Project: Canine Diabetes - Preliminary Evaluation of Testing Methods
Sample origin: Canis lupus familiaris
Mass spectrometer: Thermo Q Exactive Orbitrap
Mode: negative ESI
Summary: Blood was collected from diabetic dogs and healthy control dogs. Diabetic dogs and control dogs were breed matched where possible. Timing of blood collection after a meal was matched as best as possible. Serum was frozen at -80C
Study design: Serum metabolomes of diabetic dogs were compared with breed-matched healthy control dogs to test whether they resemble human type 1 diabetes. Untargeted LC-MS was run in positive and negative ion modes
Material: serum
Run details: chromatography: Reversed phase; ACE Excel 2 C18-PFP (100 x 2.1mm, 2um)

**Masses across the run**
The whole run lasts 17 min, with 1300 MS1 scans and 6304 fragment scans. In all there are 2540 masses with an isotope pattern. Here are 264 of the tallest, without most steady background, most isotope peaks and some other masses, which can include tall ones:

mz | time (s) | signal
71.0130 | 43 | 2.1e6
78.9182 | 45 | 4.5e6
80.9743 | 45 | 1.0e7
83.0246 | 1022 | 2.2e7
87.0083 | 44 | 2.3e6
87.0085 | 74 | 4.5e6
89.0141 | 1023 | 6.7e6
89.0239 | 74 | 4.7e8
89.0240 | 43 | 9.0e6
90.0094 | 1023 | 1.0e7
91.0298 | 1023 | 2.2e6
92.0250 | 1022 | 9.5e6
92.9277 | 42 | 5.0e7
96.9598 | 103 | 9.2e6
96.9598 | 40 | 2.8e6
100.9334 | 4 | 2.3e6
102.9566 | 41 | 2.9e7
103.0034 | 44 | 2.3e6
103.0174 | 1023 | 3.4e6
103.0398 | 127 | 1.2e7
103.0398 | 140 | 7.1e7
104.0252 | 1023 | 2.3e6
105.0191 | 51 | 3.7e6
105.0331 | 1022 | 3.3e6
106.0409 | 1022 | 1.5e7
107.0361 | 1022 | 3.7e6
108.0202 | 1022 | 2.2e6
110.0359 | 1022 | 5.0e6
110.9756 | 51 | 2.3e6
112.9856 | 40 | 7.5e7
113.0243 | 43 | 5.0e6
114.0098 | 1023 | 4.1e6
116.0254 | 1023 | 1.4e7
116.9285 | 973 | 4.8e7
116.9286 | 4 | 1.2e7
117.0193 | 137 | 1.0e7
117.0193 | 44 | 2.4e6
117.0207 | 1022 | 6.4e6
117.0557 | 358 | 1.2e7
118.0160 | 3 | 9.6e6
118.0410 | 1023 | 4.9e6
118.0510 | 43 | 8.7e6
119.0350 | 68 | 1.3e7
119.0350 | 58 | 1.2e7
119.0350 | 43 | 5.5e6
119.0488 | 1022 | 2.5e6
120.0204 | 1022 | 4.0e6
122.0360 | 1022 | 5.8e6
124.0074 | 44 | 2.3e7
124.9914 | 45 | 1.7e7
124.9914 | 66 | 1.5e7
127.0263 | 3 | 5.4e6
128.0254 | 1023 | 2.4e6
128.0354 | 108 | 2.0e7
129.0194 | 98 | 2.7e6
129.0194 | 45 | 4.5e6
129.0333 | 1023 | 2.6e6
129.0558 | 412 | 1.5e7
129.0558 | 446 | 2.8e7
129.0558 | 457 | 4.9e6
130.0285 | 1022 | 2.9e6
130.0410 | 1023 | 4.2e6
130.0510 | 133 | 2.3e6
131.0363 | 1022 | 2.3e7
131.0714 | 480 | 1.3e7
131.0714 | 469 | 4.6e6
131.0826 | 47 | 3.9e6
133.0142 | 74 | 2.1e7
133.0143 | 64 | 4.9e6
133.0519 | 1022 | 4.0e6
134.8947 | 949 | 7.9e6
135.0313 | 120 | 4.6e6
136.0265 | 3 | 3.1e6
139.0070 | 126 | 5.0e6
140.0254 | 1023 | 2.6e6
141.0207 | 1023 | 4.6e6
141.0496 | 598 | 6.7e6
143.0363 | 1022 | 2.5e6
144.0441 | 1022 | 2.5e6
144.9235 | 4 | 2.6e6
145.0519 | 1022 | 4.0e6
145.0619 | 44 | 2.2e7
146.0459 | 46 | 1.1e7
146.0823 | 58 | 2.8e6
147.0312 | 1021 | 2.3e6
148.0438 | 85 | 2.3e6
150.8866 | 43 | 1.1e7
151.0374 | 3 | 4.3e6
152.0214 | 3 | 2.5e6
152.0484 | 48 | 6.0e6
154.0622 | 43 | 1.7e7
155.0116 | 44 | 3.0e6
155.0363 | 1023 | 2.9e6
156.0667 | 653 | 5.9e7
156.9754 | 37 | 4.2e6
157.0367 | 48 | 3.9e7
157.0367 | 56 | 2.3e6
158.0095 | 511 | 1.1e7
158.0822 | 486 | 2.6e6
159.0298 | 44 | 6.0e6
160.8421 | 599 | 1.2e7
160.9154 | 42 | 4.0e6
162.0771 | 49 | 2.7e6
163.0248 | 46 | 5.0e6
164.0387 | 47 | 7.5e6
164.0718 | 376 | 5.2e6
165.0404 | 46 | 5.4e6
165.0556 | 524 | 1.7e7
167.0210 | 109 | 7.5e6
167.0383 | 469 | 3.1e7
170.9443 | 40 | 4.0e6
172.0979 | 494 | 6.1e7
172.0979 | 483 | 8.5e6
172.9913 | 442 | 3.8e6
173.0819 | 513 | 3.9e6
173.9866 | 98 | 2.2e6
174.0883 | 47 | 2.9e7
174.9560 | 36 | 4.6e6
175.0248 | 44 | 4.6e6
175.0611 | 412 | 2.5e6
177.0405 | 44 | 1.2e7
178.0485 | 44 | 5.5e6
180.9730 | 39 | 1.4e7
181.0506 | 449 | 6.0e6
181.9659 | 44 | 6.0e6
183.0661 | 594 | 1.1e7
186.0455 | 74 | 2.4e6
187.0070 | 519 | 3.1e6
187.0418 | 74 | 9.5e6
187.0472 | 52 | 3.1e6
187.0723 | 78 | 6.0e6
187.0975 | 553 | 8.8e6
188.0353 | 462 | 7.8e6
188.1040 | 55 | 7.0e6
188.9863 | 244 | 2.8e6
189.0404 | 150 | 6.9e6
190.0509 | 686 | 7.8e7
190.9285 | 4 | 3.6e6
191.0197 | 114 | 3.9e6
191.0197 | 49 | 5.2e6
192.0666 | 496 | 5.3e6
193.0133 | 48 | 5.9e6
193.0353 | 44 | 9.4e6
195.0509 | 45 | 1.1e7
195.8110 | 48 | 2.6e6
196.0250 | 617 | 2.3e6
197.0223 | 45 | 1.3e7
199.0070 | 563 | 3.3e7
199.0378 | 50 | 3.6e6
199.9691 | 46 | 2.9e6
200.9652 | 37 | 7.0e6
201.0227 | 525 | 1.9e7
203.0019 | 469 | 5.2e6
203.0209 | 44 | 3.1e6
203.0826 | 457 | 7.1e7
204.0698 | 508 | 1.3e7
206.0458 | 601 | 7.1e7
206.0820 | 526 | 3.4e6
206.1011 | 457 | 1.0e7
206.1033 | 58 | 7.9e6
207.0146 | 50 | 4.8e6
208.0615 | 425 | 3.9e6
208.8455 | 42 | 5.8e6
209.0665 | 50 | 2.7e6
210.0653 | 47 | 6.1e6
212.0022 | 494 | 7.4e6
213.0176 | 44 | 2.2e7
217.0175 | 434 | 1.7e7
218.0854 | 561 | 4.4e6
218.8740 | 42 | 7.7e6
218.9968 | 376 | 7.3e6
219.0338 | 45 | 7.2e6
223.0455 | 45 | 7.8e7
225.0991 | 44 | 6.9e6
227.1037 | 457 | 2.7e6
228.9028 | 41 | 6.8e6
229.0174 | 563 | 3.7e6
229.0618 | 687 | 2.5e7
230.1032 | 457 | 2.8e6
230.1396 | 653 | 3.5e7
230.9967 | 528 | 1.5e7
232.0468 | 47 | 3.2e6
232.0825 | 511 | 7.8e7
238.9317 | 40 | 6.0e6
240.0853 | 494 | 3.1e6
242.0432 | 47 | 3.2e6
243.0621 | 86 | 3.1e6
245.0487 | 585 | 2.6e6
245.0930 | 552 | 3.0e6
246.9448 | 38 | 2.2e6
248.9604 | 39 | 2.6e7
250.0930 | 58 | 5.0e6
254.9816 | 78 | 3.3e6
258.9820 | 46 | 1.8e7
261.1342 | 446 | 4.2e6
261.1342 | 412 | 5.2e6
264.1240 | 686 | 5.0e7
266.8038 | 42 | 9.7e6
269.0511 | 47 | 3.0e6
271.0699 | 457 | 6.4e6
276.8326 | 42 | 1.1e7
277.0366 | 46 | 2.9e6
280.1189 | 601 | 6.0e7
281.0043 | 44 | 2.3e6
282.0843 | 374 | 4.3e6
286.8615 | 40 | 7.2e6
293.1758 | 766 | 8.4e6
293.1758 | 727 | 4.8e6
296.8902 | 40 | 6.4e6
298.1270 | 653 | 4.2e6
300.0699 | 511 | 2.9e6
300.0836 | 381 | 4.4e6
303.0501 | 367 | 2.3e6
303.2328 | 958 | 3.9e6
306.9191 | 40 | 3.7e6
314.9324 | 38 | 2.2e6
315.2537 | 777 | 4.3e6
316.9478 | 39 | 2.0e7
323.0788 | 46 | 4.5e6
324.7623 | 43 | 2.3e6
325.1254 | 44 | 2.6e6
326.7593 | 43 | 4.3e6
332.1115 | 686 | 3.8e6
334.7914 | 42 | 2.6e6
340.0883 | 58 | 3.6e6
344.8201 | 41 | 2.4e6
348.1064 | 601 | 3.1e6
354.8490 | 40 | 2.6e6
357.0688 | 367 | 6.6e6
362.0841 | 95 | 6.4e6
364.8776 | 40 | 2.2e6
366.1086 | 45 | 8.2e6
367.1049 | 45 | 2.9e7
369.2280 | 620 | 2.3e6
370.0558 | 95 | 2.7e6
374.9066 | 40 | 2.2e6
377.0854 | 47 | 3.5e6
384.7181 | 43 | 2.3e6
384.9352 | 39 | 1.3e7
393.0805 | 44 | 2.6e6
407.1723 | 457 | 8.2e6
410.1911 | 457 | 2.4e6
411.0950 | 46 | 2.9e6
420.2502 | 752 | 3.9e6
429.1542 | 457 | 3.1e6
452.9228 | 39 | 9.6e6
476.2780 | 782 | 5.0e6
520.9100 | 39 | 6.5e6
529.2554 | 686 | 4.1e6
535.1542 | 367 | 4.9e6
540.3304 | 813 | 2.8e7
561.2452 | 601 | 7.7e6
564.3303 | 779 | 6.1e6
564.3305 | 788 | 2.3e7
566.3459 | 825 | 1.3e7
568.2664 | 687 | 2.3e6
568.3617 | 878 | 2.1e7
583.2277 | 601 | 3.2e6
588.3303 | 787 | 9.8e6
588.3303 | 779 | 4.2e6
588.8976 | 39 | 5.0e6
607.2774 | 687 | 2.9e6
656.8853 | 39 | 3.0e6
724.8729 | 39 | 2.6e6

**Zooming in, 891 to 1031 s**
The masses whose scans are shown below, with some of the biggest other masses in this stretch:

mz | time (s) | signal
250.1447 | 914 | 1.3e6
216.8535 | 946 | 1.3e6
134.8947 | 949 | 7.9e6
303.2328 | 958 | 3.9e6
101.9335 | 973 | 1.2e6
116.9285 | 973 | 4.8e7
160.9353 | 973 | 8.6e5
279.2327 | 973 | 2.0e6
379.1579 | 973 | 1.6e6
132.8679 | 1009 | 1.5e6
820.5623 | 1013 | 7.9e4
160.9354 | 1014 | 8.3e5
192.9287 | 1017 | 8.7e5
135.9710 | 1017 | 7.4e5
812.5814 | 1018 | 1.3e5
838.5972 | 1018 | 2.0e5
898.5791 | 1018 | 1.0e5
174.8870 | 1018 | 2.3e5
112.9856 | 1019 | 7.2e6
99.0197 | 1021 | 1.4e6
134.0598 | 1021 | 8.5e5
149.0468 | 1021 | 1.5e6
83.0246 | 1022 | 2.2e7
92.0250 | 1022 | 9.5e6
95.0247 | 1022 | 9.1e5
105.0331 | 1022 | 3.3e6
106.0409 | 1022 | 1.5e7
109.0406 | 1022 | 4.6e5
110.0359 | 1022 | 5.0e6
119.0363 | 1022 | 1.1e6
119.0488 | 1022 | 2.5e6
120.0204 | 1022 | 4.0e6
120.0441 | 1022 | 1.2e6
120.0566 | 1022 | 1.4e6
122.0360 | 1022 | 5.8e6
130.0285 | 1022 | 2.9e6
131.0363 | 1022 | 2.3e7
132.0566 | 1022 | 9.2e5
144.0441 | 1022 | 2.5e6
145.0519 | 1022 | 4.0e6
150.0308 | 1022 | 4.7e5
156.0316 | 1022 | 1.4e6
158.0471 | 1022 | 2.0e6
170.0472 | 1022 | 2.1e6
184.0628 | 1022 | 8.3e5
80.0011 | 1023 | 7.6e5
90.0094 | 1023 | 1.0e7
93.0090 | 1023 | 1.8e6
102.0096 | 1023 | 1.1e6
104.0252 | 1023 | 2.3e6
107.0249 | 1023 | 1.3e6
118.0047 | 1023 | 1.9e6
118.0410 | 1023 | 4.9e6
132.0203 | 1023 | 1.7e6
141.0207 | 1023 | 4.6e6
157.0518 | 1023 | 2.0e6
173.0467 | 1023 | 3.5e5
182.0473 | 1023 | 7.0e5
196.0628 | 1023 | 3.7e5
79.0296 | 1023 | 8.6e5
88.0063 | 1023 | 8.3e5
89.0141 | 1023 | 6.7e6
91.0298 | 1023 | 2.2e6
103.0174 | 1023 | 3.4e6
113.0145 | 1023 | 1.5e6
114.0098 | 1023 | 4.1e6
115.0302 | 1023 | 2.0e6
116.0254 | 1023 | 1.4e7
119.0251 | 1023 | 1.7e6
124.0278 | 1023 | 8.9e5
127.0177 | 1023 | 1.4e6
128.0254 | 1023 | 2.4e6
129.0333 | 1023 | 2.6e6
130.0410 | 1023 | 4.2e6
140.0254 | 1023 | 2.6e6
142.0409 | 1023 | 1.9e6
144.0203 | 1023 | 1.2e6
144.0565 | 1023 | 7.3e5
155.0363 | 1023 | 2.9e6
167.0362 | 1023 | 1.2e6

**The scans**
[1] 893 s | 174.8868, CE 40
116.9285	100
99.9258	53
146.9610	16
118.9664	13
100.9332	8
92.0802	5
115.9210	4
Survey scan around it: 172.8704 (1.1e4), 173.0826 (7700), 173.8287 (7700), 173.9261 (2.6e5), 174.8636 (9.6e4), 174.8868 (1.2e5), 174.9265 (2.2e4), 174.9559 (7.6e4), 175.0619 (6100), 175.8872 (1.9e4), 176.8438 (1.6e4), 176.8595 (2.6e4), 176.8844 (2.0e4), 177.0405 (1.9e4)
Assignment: Likely inorganic or metal-containing ion. Confidence 0.80. The spectrum may be mixed.

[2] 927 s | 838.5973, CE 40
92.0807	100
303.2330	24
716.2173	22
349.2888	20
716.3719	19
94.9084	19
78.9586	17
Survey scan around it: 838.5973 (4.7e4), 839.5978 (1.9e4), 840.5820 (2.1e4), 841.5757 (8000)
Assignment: Ion formula probably C47H85NO9P-. This scan alone may not settle the call. Some main peaks are unassigned, so the spectrum may be mixed.

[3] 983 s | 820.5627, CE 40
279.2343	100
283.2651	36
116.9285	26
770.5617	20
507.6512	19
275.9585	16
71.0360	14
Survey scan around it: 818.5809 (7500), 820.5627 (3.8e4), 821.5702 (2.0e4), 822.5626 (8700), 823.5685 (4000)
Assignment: A weak lead: PC 36:2, C44H84NO8P, [M+Cl]-. Confidence 0.64.
Peak assignments:
  283.2651: C18H35O2-

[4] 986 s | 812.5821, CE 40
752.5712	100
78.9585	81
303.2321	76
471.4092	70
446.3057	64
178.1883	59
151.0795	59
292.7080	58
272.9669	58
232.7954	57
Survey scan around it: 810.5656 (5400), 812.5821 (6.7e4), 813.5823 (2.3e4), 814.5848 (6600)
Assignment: Composition C45H83NO9P-; not identified further. This scan alone may not settle the call.

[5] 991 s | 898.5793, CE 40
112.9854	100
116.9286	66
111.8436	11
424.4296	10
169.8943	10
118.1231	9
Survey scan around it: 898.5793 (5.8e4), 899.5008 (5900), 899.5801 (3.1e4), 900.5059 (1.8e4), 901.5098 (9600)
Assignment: Comes out with scan 3, and together they fit one molecule, C44H84NO8P, as [M+Cl]- there and [M+CF3COO]- here. Without that clue: Ion formula probably C46H86NNaO12P-. Another ion of the same compound would help confirm this. Confidence 0.76.
Peak assignments:
  112.9854: C2H2NaO4-
  118.1231: C6H16NO-

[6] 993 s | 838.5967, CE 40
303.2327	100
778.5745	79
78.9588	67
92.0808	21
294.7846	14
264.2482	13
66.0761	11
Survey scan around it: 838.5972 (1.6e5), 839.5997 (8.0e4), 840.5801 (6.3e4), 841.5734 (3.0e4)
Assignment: Likely the lipid PC O-38:5 (C46H84NO7P, [M+HCOO]-). Confidence 0.80.
Peak assignments:
  78.9588: O3P-
  303.2327: C20H31O2-
  778.5745: C45H81NO7P- loss of C2H4O2

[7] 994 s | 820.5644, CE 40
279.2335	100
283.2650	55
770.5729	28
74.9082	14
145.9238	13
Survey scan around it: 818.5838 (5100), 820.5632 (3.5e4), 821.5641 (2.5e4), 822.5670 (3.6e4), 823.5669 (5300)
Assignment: A weak lead: PC 36:2, C44H84NO8P, [M+Cl]-. Confidence 0.66.
Peak assignments:
  279.2335: C18H31O2-
  283.2650: C18H35O2-

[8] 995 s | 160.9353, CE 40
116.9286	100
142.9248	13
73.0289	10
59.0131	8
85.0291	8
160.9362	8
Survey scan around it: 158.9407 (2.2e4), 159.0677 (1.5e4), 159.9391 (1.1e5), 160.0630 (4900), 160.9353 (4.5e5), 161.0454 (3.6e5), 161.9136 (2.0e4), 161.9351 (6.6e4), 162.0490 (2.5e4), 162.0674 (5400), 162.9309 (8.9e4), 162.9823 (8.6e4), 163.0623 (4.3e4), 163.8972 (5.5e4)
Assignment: Likely inorganic or metal-containing ion. Confidence 0.80.

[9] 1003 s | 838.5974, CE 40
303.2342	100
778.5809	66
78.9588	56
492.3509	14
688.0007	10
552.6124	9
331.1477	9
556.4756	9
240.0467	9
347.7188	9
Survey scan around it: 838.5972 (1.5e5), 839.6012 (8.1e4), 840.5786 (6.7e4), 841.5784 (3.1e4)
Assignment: A weak lead: PC O-38:5, C46H84NO7P, [M+HCOO]-. Confidence 0.50.
Peak assignments:
  78.9588: O3P-
  331.1477: C19H24O3P-

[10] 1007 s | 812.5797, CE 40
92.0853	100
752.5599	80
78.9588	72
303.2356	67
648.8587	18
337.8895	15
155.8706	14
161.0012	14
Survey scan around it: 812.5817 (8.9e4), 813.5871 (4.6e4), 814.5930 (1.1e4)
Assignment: Composition C45H83NO9P-; not identified further. This scan alone may not settle the call.

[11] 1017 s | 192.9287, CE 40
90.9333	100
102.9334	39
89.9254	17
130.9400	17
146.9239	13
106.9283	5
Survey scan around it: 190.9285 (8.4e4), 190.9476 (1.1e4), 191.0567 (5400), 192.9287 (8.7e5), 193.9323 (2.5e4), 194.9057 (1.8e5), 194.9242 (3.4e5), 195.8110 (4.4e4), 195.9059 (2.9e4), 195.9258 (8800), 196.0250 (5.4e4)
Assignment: Likely inorganic or metal-containing ion. Confidence 0.80.

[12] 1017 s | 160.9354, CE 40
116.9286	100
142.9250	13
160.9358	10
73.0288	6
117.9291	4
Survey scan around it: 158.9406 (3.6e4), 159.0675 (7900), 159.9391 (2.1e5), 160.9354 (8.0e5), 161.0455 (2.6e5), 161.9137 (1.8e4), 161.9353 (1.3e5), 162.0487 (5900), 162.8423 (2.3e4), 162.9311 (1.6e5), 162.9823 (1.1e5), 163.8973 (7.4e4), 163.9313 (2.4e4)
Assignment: Likely inorganic or metal-containing ion. Confidence 0.80.

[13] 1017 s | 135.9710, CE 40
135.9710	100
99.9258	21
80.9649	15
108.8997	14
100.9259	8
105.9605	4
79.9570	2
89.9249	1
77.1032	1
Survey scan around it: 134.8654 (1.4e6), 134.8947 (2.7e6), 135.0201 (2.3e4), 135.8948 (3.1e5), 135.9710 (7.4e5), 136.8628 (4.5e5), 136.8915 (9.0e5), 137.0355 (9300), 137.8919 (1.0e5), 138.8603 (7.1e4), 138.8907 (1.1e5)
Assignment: C2H2NO4S-; most likely C2H3NO4S as [M-H]-. No structure assigned.

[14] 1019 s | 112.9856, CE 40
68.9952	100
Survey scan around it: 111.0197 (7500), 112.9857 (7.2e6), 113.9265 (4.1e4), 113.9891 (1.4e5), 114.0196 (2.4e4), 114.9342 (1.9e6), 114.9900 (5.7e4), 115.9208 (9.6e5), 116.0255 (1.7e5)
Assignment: C2F3O2-; most likely C2HF3O2 as [M-H]-. No structure assigned. This scan alone may not settle the call. Confidence 0.83.
Ranked candidates for C2HF3O2 [M-H]-:
  Trifluoroacetic acid, O=C(O)C(F)(F)F, p=0.24
  2,2-difluoro-2-hydroxyacetyl fluoride, O=C(F)C(O)(F)F, p=0.05
  not listed, p=0.71
Peak assignments:
  68.9952: CF3- loss of CO2

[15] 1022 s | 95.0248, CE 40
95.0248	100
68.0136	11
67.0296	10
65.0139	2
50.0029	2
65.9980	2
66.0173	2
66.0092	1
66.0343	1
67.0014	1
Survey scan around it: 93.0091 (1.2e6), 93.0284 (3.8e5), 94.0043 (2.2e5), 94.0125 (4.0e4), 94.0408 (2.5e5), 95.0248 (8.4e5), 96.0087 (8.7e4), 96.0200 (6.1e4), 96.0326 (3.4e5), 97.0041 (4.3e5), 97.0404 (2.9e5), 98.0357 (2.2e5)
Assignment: Losses from the precursor: HCN to 68.0136, CO to 67.0296, CH2O to 65.0139, CH3NO to 50.0029.

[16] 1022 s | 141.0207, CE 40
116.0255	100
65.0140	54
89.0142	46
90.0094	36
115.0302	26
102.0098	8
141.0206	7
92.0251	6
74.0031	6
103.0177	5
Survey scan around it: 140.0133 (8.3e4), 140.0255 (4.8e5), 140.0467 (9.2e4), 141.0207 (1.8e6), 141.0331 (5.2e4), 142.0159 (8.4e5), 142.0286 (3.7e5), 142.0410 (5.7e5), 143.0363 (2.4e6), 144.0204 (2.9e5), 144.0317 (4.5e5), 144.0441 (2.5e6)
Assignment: Composition C7HN4-; not identified further. Another ion of the same compound would help confirm this.

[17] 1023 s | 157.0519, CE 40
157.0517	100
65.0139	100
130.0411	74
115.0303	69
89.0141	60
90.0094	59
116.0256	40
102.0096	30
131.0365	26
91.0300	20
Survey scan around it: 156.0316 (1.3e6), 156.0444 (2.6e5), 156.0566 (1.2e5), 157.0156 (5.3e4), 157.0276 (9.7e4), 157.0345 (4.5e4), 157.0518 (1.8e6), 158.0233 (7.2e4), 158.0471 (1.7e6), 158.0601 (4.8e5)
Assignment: C8H5N4-; most likely C8H6N4 as [M-H]-. No structure assigned. Confidence 0.98.
Peak assignments:
  65.0139: C3HN2- loss of C5H4N2
  90.0094: C4N3- loss of C4H5N
  91.0300: C5H3N2- loss of C3H2N2
  130.0411: C7H4N3- loss of HCN
  157.0517: C8H5N4- precursor

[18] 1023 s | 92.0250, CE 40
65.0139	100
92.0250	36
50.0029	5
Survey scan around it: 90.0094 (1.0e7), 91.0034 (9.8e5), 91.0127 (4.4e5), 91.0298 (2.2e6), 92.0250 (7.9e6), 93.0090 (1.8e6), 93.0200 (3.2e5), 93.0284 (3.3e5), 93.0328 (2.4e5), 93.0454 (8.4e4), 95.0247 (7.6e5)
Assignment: C4H2N3-; most likely C4H3N3 as [M-H]-. No structure assigned. Confidence 0.97.
Peak assignments:
  50.0029: C3N- loss of CH2N2
  65.0139: C3HN2- loss of HCN
  92.0250: C4H2N3- precursor

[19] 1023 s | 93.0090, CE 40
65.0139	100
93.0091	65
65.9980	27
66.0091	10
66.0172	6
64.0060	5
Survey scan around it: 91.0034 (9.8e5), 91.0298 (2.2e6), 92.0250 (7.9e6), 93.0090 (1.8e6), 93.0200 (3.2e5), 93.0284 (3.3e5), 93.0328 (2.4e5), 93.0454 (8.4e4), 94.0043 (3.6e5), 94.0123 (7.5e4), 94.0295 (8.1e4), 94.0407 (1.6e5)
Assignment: C4HN2O-; most likely C4H2N2O as [M-H]-. No structure assigned. This scan alone may not settle the call. Confidence 0.87.
Ranked candidates for C4H2N2O [M-H]-:
  2-(hydroxymethylidene)propanedinitrile, N#CC(C#N)=CO, p=0.32
  not listed, p=0.68
Peak assignments:
  65.0139: C3HN2- loss of CO
  65.9980: C3NO- loss of HCN
  93.0091: C4HN2O- precursor

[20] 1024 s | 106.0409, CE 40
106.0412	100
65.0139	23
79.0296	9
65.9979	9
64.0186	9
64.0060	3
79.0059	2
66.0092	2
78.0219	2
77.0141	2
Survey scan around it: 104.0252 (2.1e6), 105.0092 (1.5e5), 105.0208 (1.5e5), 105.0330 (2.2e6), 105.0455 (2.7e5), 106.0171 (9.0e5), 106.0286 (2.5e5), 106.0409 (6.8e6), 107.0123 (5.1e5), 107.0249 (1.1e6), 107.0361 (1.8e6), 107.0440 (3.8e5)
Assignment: C5H4N3-; most likely C5H5N3 as [M-H]-. No structure assigned. Confidence 0.97.
Peak assignments:
  64.0060: C3N2-•
  64.0186: C4H2N- loss of CH2N2
  65.0139: C3HN2- loss of C2H3N
  77.0141: C4HN2- loss of CH3N
  79.0296: C4H3N2- loss of HCN
  106.0412: C5H4N3- precursor

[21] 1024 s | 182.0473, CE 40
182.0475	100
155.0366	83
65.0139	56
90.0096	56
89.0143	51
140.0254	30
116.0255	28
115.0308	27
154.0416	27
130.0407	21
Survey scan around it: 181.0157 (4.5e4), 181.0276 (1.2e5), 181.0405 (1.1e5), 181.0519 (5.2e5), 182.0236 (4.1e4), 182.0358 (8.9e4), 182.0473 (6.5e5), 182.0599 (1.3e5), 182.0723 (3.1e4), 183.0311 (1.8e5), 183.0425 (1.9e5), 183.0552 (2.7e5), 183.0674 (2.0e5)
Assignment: C9H4N5-; most likely C9H5N5 as [M-H]-. No structure assigned. Confidence 0.97.
Peak assignments:
  65.0139: C3HN2- loss of C6H3N3
  90.0096: C4N3- loss of C5H4N2
  182.0475: C9H4N5- precursor

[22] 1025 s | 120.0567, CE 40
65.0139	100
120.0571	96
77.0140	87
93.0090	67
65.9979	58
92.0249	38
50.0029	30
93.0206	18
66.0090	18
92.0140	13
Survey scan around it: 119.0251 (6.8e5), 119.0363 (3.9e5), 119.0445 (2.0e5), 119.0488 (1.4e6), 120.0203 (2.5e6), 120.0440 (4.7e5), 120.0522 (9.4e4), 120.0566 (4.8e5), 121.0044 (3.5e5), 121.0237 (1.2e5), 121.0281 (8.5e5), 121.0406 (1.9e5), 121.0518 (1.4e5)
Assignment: C6H6N3-; most likely C6H7N3 as [M-H]-. No structure assigned. Confidence 0.87. The spectrum may be mixed.
Peak assignments:
  50.0029: C3N- loss of C3H6N2
  65.0139: C3HN2- loss of C3H5N
  77.0140: C4HN2- loss of C2H5N
  92.0249: C4H2N3- loss of C2H4
  120.0571: C6H6N3- precursor

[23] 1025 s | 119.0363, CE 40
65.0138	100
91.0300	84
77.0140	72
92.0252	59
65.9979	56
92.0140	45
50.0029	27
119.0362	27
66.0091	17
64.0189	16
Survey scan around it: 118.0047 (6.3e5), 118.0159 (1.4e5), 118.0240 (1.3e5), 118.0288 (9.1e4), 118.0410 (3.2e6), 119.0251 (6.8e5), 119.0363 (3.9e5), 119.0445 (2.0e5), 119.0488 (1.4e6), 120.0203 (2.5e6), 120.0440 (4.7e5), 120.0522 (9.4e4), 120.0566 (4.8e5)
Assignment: C5H3N4-; most likely C5H4N4 as [M-H]-. No structure assigned. Confidence 0.98.
Peak assignments:
  50.0029: C3N- loss of C2H3N3
  64.0189: C4H2N- loss of CHN3
  65.0138: C3HN2- loss of C2H2N2
  77.0140: C4HN2- loss of CH2N2
  92.0252: C4H2N3- loss of HCN
  119.0362: C5H3N4- precursor

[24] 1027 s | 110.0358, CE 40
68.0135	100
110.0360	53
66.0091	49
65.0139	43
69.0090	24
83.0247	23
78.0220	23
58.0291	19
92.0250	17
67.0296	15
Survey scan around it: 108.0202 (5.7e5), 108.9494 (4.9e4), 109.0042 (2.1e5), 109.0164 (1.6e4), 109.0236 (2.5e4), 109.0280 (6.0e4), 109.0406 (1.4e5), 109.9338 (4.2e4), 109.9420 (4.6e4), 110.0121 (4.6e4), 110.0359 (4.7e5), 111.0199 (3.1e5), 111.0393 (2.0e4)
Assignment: C4H4N3O-; most likely C4H5N3O as [M-H]-. No structure assigned. Confidence 0.97.
Peak assignments:
  65.0139: C3HN2- loss of CH3NO
  67.0296: C3H3N2- loss of HNCO
  68.0135: C3H2NO- loss of CH2N2
  69.0090: C2HN2O- loss of C2H3N
  83.0247: C3H3N2O- loss of HCN
  92.0250: C4H2N3- loss of H2O
  110.0360: C4H4N3O- precursor

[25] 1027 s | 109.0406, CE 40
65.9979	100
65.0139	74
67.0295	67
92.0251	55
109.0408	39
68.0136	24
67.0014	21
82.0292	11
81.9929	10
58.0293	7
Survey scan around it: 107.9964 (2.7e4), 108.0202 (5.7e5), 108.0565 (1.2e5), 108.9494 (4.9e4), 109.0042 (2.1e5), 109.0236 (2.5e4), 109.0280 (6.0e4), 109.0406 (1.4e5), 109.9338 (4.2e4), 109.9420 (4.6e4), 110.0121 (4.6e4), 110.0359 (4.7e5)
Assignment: C5H5N2O-; most likely C5H6N2O as [M-H]-. No structure assigned. Confidence 0.97.
Peak assignments:
  65.0139: C3HN2- loss of C2H4O
  65.9979: C3NO- loss of C2H5N
  67.0295: C3H3N2- loss of C2H2O
  68.0136: C3H2NO- loss of C2H3N
  82.0292: C4H4NO- loss of HCN
  109.0408: C5H5N2O- precursor

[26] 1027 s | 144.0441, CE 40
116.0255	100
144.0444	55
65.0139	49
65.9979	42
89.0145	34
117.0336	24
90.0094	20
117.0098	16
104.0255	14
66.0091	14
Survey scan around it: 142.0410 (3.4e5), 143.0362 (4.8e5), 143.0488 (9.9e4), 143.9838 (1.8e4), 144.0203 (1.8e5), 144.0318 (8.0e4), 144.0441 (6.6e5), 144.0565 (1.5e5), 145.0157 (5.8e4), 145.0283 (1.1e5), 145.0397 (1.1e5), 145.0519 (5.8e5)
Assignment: Losses from the precursor: HCN to 117.0336, C6H6 to 65.9979.

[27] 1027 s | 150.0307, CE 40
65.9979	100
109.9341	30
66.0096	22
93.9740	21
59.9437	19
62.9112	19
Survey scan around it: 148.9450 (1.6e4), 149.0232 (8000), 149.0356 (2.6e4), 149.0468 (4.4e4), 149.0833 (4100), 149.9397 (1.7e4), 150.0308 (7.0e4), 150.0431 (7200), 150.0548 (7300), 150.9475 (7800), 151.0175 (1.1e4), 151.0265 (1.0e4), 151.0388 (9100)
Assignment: Composition C6H4N3O2-; not identified further. Confidence 0.99.
Peak assignments:
  65.9979: C3NO- loss of C3H4N2O

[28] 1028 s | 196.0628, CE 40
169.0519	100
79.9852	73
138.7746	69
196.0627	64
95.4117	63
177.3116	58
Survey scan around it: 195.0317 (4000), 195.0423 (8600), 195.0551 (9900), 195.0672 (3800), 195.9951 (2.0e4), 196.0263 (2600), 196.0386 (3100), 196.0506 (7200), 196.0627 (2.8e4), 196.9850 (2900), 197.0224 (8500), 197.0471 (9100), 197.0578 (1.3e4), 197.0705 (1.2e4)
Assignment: Composition C10H6N5-; not identified further. This scan alone may not settle the call. Some main peaks are unassigned, so the spectrum may be mixed. The spectrum may be mixed.

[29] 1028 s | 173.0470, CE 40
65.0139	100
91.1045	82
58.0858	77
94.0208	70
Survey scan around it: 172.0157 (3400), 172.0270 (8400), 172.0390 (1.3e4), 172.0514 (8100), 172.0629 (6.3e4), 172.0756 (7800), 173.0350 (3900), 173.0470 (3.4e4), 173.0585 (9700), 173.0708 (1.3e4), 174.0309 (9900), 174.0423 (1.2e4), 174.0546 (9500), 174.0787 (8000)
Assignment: Composition C8H5N4O-; not identified further. This scan alone may not settle the call. Some main peaks are unassigned, so the spectrum may be mixed.

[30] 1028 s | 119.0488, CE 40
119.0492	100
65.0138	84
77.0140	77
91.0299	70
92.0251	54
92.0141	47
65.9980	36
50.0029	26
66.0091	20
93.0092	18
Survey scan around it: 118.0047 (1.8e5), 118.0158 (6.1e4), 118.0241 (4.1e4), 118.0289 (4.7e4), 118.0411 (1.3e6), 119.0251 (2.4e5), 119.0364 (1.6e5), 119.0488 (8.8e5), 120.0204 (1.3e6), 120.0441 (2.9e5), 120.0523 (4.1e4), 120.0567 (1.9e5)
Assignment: Not annotated.

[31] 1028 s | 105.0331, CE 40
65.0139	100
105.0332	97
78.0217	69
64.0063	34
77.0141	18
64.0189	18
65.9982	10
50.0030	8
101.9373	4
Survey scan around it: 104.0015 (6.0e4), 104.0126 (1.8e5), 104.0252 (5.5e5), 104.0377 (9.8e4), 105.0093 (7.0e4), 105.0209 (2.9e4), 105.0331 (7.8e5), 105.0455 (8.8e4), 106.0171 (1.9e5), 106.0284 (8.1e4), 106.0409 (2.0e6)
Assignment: Losses from the precursor: HCN to 78.0217.

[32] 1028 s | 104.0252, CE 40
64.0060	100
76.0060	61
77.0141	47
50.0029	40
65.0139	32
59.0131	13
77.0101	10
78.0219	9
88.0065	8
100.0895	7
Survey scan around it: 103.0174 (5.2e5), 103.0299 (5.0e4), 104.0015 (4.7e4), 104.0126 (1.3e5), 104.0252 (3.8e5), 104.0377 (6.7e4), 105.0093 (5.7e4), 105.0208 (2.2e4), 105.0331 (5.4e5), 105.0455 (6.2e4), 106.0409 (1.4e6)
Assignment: C5H2N3-; most likely C5H5N3O as [M-H-H2O]-. No structure assigned. Another ion of the same compound would help confirm this. Confidence 0.77.
Peak assignments:
  50.0029: C3N- loss of C2H2N2
  64.0060: C3N2-•
  65.0139: C3HN2- loss of C2HN
  76.0060: C4N2-•
  77.0141: C4HN2- loss of HCN

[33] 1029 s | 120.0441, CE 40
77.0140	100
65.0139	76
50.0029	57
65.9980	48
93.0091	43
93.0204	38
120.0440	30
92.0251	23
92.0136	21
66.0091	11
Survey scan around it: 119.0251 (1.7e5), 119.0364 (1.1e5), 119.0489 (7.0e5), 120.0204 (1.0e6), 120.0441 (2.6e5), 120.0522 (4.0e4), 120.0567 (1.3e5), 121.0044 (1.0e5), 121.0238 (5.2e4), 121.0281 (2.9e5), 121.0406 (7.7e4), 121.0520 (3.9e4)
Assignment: No annotation. The spectrum may be mixed.

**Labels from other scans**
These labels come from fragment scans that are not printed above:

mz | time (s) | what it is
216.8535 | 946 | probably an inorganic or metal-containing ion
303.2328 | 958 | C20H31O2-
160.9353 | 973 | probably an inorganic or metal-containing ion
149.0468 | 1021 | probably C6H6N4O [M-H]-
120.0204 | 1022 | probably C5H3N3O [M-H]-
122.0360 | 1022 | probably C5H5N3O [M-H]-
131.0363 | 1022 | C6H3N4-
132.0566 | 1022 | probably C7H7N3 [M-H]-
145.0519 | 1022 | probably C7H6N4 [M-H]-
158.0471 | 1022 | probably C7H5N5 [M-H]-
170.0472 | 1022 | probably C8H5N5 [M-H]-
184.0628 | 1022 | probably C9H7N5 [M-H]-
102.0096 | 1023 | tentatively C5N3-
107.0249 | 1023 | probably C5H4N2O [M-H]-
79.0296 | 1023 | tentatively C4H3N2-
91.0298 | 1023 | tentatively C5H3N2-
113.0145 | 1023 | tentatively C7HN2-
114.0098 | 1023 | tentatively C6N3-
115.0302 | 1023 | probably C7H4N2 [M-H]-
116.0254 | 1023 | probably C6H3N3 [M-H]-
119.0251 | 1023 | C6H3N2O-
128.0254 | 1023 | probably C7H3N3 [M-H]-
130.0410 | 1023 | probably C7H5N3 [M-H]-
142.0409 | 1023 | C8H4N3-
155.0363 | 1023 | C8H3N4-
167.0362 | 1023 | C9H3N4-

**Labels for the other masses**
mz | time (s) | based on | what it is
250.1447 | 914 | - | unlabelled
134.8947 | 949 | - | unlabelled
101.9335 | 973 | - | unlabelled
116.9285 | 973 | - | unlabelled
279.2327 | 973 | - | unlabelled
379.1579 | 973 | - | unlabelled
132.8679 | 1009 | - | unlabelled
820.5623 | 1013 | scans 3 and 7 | tentatively PC 36:2, C44H84NO8P [M+Cl]-
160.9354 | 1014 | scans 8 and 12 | probably an inorganic or metal-containing ion
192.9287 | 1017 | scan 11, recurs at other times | probably an inorganic or metal-containing ion (perhaps background, or a peak's tail)
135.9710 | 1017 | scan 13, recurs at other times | probably C2H3NO4S [M-H]- (perhaps background, or a peak's tail)
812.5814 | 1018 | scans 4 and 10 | probably C45H83NO9P-
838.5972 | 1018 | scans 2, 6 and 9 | likely PC O-38:5, C46H84NO7P [M+HCOO]-
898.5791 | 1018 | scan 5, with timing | tentatively C46H86NNaO12P-, though it may just be [M+CF3COO]- of the molecule that gives 820.5623 (tentatively PC 36:2)
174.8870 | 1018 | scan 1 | probably an inorganic or metal-containing ion
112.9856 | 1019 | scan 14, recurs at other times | probably C2HF3O2 [M-H]- (perhaps background, or a peak's tail)
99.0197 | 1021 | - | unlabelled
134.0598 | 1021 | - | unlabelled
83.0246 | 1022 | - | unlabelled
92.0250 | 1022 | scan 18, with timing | probably [M-H-H2O]- of the molecule that gives 110.0359 (C4H5N3O)
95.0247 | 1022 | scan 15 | unlabelled
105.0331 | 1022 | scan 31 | unlabelled
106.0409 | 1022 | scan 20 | probably C5H5N3 [M-H]-
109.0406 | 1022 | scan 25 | probably C5H6N2O [M-H]-
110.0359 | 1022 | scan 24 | probably C4H5N3O [M-H]-
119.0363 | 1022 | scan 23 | probably C5H4N4 [M-H]-
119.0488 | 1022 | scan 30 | unlabelled
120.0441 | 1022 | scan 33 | unlabelled
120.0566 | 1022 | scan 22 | probably C6H7N3 [M-H]- (the spectrum may be mixed)
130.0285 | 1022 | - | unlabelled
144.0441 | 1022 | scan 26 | unlabelled
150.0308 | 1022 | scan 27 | C6H4N3O2-
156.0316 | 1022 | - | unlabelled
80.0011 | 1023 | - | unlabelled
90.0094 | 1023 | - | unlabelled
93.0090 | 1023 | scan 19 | probably C4H2N2O [M-H]-
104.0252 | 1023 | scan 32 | probably C5H5N3O [M-H-H2O]-
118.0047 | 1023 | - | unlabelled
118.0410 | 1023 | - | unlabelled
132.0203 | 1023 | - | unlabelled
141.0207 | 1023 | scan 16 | probably C7HN4-
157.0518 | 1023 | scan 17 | probably C8H6N4 [M-H]-
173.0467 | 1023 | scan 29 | probably C8H5N4O- (the spectrum may be mixed)
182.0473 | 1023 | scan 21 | probably C9H5N5 [M-H]-
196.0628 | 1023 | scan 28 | probably C10H6N5- (the spectrum may be mixed)
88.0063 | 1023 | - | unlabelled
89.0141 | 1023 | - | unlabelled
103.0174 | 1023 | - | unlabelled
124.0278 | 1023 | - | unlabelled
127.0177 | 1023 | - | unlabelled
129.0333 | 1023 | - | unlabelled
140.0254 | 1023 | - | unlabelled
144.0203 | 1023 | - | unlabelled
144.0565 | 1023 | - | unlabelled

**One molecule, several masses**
- At 1022 s, 2 masses probably come from one molecule, C4H5N3O: 110.0359 [M-H]- and 92.0250 [M-H-H2O]-.